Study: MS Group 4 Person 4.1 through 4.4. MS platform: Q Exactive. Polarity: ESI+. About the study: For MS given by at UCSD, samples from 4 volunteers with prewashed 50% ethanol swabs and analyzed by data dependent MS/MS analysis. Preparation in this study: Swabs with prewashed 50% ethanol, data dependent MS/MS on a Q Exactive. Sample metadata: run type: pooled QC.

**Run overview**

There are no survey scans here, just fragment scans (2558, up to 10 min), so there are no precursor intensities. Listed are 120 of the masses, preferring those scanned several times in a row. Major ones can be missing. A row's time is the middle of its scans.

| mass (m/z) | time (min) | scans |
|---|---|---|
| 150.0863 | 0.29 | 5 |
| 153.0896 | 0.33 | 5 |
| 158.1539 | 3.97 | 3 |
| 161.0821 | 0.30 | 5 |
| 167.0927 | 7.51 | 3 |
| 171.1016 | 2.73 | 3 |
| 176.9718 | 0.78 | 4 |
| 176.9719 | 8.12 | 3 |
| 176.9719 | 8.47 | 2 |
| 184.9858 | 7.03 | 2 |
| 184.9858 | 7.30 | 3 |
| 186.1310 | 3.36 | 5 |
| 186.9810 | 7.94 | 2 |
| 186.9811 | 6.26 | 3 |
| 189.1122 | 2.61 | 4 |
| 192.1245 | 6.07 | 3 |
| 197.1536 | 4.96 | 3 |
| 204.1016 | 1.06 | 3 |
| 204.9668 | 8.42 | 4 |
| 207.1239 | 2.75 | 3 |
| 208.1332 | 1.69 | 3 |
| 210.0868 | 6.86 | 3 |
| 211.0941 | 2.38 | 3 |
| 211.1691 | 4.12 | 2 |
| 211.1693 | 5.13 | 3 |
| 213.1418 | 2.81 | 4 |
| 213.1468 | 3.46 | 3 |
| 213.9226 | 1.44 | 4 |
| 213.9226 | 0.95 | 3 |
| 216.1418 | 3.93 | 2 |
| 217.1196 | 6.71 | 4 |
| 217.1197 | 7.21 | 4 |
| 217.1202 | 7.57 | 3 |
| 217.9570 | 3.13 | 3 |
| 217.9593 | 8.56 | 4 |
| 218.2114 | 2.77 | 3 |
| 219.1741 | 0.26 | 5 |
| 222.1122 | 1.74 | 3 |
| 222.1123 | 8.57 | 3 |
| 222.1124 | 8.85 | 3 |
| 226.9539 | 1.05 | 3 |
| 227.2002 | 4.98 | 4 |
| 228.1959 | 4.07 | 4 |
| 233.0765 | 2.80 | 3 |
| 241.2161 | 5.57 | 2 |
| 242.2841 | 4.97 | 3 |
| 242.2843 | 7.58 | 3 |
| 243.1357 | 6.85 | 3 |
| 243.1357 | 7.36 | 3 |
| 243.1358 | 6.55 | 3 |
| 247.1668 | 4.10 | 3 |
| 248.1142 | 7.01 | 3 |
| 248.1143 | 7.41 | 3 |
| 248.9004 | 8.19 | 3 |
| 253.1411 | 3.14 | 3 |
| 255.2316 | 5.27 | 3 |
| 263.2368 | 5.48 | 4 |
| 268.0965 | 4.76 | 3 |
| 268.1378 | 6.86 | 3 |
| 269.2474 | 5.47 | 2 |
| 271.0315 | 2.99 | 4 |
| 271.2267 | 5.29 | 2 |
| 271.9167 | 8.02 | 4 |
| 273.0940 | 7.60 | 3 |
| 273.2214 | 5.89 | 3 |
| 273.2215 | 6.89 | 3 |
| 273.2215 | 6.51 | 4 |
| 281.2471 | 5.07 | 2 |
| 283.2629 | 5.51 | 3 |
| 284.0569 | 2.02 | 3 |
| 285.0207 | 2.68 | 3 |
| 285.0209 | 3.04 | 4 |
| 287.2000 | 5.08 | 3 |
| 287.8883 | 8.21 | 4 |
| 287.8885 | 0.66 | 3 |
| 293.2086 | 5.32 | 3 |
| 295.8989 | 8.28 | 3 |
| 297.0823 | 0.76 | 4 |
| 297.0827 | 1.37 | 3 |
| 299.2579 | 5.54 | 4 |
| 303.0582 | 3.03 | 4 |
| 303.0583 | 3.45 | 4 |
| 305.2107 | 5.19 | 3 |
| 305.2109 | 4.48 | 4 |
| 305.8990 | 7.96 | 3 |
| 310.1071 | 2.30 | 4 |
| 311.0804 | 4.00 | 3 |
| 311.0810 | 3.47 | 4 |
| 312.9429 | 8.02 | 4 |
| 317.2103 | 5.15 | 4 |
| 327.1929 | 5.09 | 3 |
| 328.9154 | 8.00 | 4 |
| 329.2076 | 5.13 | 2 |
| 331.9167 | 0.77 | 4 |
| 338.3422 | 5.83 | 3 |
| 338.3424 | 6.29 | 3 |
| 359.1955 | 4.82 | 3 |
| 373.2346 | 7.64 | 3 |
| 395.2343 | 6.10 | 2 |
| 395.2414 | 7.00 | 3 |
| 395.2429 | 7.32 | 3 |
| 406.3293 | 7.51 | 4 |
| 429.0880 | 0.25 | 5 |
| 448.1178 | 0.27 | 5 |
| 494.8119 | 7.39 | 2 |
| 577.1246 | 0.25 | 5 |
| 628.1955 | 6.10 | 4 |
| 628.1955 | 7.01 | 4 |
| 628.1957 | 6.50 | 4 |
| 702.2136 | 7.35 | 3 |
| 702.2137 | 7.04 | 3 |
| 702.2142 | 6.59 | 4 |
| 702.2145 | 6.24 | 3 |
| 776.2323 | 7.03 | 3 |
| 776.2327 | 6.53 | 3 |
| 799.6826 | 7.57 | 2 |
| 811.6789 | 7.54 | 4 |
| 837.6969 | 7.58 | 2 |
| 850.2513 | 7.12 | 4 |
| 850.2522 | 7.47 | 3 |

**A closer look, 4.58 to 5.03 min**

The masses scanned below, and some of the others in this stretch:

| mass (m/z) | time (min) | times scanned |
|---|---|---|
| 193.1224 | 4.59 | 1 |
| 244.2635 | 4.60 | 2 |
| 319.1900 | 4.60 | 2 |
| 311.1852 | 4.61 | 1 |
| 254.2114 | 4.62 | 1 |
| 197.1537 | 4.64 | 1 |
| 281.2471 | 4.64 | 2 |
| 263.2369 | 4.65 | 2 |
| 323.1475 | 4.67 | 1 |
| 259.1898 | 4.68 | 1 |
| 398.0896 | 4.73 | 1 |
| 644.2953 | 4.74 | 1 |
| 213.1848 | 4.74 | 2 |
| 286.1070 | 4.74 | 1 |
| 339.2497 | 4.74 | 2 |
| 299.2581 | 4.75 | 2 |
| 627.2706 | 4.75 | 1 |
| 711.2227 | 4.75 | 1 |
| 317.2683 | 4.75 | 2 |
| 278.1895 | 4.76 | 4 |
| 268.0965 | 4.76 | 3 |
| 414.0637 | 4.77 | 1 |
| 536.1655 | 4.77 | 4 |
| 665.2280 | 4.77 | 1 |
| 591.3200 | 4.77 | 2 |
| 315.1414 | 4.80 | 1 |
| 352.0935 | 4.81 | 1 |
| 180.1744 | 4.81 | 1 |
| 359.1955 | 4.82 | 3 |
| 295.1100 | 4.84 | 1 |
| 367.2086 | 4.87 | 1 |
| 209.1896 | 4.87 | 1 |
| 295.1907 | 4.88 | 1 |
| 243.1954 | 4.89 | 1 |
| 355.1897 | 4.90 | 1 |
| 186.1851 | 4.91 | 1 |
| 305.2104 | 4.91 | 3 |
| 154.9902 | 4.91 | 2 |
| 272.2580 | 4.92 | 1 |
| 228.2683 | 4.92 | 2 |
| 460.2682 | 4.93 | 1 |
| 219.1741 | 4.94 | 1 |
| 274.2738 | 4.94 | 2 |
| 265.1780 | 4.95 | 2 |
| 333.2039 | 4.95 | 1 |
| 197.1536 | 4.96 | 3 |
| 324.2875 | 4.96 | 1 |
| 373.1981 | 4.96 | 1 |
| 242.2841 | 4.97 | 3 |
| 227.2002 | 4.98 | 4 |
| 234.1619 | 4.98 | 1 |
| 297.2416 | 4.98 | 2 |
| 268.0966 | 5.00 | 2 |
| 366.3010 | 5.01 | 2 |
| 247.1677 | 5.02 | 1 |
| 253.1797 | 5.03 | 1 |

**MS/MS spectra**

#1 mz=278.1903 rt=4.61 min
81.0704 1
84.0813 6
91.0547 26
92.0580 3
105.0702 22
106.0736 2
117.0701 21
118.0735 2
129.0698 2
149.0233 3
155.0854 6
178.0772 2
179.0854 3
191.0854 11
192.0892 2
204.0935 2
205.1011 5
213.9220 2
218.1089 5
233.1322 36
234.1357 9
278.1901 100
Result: Composition C20H24N+; not identified further. Class: Dibenzocycloheptenes.
Annotated peaks:
  84.0813 C5H10N+
  91.0547 C7H7+
  105.0702 C8H9+
  117.0701 C9H9+
  129.0698 C10H9+
  155.0854 C12H11+
  179.0854 C14H11+ (loss of C6H13N)
  191.0854 C15H11+ (loss of C5H13N)
  205.1011 C16H13+ (loss of C4H11N)
  218.1089 C17H14+•
  233.1322 C18H17+ (loss of C2H7N)
  278.1901 C20H24N+ (precursor)

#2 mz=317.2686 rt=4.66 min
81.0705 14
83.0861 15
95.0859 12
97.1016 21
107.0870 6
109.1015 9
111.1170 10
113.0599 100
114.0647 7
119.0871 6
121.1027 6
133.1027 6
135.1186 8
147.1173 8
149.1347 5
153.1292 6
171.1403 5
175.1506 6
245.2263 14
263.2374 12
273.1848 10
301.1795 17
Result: C18H37O4+; most likely C18H36O4 as [M+H]+. No structure assigned.
Annotated peaks:
  81.0705 C6H9+
  83.0861 C6H11+
  95.0859 C7H11+
  97.1016 C7H13+
  109.1015 C8H13+
  111.1170 C8H15+
  113.0599 C6H9O2+
  147.1173 C11H15+
  245.2263 C18H29+
  263.2374 C18H31O+ (loss of 3 H2O)

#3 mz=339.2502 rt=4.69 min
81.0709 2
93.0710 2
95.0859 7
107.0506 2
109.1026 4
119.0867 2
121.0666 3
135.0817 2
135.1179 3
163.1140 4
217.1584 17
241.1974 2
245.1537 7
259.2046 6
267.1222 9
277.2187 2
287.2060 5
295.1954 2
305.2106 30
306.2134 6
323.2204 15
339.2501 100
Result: Appears at about the same time as scan 2, and together they fit one molecule, C18H36O4, as [M+H]+ there and [M+Na]+ here. So this ion is probably C18H36NaO4+.
Annotated peaks:
  81.0709 C6H9+
  93.0710 C7H9+
  95.0859 C7H11+
  119.0867 C9H11+
  135.0817 C9H11O+
  135.1179 C10H15+
  323.2204 C17H32NaO4+ (loss of CH4)
  339.2501 C18H36NaO4+ (precursor)

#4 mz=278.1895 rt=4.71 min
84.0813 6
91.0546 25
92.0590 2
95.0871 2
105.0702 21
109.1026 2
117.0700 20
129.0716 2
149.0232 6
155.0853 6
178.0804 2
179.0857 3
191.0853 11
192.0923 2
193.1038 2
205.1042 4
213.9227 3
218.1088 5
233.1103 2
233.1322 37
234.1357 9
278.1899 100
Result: Composition C20H24N+; not identified further.
Annotated peaks:
  84.0813 C5H10N+
  91.0546 C7H7+
  105.0702 C8H9+
  117.0700 C9H9+
  155.0853 C12H11+
  179.0857 C14H11+ (loss of C6H13N)
  191.0853 C15H11+ (loss of C5H13N)
  218.1088 C17H14+•
  233.1322 C18H17+ (loss of C2H7N)
  278.1899 C20H24N+ (precursor)

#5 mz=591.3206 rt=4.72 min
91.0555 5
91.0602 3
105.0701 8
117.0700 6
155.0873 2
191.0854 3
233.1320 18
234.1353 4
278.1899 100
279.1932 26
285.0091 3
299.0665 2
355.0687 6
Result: Fragments with one fitting formula: 117.0700 C9H9+, 105.0701 C8H9+.

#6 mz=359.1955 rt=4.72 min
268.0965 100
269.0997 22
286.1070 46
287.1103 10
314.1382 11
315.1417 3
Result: Best ion formula, uncertain: C20H27N2O4+. Some main peaks are unassigned, so the spectrum may be mixed.

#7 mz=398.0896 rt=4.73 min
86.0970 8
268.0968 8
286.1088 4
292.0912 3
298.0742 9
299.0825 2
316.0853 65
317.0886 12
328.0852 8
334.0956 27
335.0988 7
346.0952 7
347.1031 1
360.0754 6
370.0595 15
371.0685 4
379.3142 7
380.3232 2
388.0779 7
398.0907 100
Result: Losses from the precursor: C2H4 to 370.0595. Fragments with one fitting formula: 86.0970 C5H12N+.

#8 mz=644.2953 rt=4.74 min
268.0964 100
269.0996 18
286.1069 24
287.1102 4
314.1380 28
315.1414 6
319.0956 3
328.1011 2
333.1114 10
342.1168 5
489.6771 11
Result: Composition C36H42N3O8+; not identified further. This ion alone may not settle the call.

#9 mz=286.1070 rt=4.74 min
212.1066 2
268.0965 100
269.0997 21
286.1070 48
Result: [M+H]+ of C16H15NO4, probably Coumarin 343, O=C(O)c1cc2cc3c4c(c2oc1=O)CCCN4CCC3. Class: Coumarins and derivatives.
Candidates for C16H15NO4 [M+H]+, with the chance of each:
  Coumarin 343, O=C(O)c1cc2cc3c4c(c2oc1=O)CCCN4CCC3: 0.82
  other: 0.18
Annotated peaks:
  268.0965 C16H14NO3+ (loss of H2O)
  286.1070 C16H16NO4+ (precursor)

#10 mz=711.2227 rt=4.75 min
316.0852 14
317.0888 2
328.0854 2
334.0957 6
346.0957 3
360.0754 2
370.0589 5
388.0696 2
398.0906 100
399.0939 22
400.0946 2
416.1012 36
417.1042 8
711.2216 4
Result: Unknown.

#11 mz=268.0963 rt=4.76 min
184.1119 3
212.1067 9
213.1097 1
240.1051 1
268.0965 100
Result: Comes out with scan 9, and the two masses fit one molecule, C16H15NO4, as [M+H]+ there and [M+H-H2O]+ here. The ion is then C16H14NO3+.
Annotated peaks:
  184.1119 C13H14N+ (loss of C3O3)
  212.1067 C14H14NO+ (loss of C2O2)
  268.0965 C16H14NO3+ (precursor)

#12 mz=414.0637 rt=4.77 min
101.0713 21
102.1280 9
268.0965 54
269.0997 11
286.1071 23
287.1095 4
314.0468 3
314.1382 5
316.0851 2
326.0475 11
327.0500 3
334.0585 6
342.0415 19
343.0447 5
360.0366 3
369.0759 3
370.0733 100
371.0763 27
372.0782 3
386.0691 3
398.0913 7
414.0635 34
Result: Fragments with one fitting formula: 102.1280 C6H16N+, 101.0713 C4H9N2O+.

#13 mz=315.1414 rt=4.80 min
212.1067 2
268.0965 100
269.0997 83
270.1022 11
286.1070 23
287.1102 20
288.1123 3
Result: Losses from the precursor: C2H4 to 287.1102, C2H6O to 269.0997.

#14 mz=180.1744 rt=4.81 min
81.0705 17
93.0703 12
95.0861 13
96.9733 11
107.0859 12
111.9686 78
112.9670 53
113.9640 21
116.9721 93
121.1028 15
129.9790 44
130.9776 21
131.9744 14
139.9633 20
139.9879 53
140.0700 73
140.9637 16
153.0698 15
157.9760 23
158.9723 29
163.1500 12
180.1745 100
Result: Best ion formula, uncertain: C12H22N+. Some main peaks are unassigned, so the spectrum may be mixed.

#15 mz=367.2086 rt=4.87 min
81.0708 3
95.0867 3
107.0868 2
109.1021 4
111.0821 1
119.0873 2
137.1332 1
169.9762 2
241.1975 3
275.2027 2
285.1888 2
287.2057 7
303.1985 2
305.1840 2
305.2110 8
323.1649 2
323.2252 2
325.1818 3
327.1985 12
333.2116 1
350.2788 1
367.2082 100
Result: Composition C18H32NaO6+; not identified further. This ion alone may not settle the call.

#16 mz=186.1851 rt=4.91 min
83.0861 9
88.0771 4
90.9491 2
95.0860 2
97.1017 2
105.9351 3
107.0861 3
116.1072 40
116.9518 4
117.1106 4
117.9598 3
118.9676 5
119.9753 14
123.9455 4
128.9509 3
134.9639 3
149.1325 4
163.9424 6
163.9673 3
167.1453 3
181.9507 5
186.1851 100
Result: C11H24NO+; most likely C11H23NO as [M+H]+. No structure assigned.
Candidates for C11H23NO [M+H]+, with the chance of each:
  N-pentylhexanamide, CCCCCNC(=O)CCCCC: 0.10
  other: 0.90
Annotated peaks:
  83.0861 C6H11+
  95.0860 C7H11+
  97.1017 C7H13+ (loss of C4H11NO)
  116.1072 C6H14NO+ (loss of C5H10)
  186.1851 C11H24NO+ (precursor)

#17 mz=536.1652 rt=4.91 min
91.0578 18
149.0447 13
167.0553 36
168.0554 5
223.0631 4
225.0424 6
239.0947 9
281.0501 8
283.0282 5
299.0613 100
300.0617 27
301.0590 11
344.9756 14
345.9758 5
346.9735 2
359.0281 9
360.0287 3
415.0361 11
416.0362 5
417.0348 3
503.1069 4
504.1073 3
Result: Reads as siloxane background ion.

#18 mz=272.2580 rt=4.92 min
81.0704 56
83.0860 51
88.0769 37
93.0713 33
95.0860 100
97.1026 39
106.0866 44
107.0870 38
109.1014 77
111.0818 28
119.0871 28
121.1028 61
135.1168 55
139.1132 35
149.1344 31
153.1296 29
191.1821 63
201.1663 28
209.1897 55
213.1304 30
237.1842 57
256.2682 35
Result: Composition C16H34NO2+; not identified further.

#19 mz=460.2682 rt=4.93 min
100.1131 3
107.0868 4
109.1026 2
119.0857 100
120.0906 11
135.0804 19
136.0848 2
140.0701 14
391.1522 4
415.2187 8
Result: Fragments with one fitting formula: 135.0804 C9H11O+, 119.0857 C9H11+.

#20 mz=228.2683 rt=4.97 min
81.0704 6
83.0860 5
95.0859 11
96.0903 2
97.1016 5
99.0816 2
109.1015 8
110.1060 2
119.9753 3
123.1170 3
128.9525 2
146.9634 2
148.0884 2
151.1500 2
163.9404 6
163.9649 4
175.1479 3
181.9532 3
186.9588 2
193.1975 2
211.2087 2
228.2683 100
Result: Composition C15H34N+; not identified further.

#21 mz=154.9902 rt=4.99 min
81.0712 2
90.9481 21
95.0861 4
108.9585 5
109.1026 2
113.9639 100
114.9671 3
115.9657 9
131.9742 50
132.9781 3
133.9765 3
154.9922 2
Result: Reads as inorganic or metal-containing ion.

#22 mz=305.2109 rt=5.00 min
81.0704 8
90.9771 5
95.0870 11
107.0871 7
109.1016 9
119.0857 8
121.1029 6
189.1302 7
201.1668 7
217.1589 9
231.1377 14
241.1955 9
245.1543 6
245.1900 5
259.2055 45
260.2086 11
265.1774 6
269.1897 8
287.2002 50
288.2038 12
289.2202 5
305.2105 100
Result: Composition C19H29O3+; not identified further.
Annotated peaks:
  81.0704 C6H9+
  109.1016 C8H13+
  119.0857 C9H11+
  217.1589 C15H21O+ (loss of C4H8O2)
  231.1377 C15H19O2+ (loss of C4H10O)
  241.1955 C18H25+ (loss of CH2O2 + H2O)
  245.1543 C16H21O2+ (loss of C3H8O)
  245.1900 C17H25O+ (loss of C2H4O2)
  259.2055 C18H27O+ (loss of CH2O2)
  269.1897 C19H25O+ (loss of 2 H2O)
  287.2002 C19H27O2+ (loss of H2O)
  305.2105 C19H29O3+ (precursor)

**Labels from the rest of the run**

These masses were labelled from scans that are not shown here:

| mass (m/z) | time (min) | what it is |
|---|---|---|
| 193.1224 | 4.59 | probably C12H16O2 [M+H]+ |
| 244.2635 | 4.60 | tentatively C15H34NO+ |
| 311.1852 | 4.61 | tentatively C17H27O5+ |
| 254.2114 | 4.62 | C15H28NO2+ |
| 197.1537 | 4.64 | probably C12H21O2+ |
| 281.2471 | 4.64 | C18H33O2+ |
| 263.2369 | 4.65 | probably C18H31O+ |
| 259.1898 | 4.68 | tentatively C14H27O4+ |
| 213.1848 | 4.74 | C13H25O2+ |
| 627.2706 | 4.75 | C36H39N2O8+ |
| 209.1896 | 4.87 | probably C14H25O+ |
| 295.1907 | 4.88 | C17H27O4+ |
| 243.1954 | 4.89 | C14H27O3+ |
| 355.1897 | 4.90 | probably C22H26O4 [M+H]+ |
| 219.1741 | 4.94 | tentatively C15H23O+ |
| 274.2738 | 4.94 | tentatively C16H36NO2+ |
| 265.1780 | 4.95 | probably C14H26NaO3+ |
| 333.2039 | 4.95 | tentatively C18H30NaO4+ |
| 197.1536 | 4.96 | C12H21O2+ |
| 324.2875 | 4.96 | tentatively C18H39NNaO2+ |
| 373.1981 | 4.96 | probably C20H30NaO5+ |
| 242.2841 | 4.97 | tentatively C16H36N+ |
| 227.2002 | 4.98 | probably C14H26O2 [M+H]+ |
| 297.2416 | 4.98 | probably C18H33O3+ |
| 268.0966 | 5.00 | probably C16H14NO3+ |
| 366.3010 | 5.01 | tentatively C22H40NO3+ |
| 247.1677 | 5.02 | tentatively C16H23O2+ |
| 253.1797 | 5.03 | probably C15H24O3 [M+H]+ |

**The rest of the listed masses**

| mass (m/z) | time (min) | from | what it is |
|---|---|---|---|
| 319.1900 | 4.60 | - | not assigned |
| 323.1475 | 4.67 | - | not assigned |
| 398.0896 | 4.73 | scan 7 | not assigned |
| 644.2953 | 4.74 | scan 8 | probably C36H42N3O8+ |
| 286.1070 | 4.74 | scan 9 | likely Coumarin 343, C16H15NO4 [M+H]+, usually a lab contaminant |
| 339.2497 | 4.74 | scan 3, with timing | probably [M+Na]+ of the molecule that gives 317.2683 (C18H36O4) |
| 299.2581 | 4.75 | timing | probably [M+H-H2O]+ of the molecule that gives 317.2683 (C18H36O4) |
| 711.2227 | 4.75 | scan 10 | not assigned |
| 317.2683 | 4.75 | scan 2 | probably C18H36O4 [M+H]+ |
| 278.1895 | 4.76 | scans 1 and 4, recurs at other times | C20H24N+ (perhaps background, or a peak's tail) |
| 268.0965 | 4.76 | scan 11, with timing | probably [M+H-H2O]+ of the molecule that gives 286.1070 (likely Coumarin 343), usually a lab contaminant |
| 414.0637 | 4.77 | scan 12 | not assigned |
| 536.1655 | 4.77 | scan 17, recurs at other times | probably a siloxane background ion (perhaps background, or a peak's tail) |
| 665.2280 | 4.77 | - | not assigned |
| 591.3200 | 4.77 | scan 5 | not assigned |
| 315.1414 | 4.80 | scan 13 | not assigned |
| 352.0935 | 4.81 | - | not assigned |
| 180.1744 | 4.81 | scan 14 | tentatively C12H22N+ (the spectrum may be mixed) |
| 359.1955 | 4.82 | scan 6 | tentatively C20H27N2O4+ (the spectrum may be mixed) |
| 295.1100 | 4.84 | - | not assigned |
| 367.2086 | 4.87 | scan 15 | probably C18H32NaO6+ |
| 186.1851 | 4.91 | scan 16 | probably C11H23NO [M+H]+ |
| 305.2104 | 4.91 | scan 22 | C19H29O3+ |
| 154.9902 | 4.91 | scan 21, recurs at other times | probably an inorganic or metal-containing ion (perhaps background, or a peak's tail) |
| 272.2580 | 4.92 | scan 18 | probably C16H34NO2+ |
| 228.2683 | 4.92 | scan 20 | probably C15H34N+ |
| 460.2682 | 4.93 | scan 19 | not assigned |
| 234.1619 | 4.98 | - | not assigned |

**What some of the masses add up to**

- At 4.74 min, 2 masses probably come from one molecule, likely Coumarin 343 (C16H15NO4), usually a lab contaminant: 286.1070 [M+H]+ and 268.0965 [M+H-H2O]+.
- At 4.75 min, 3 masses probably come from one molecule, C18H36O4: 317.2683 [M+H]+, 339.2497 [M+Na]+ and 299.2581 [M+H-H2O]+.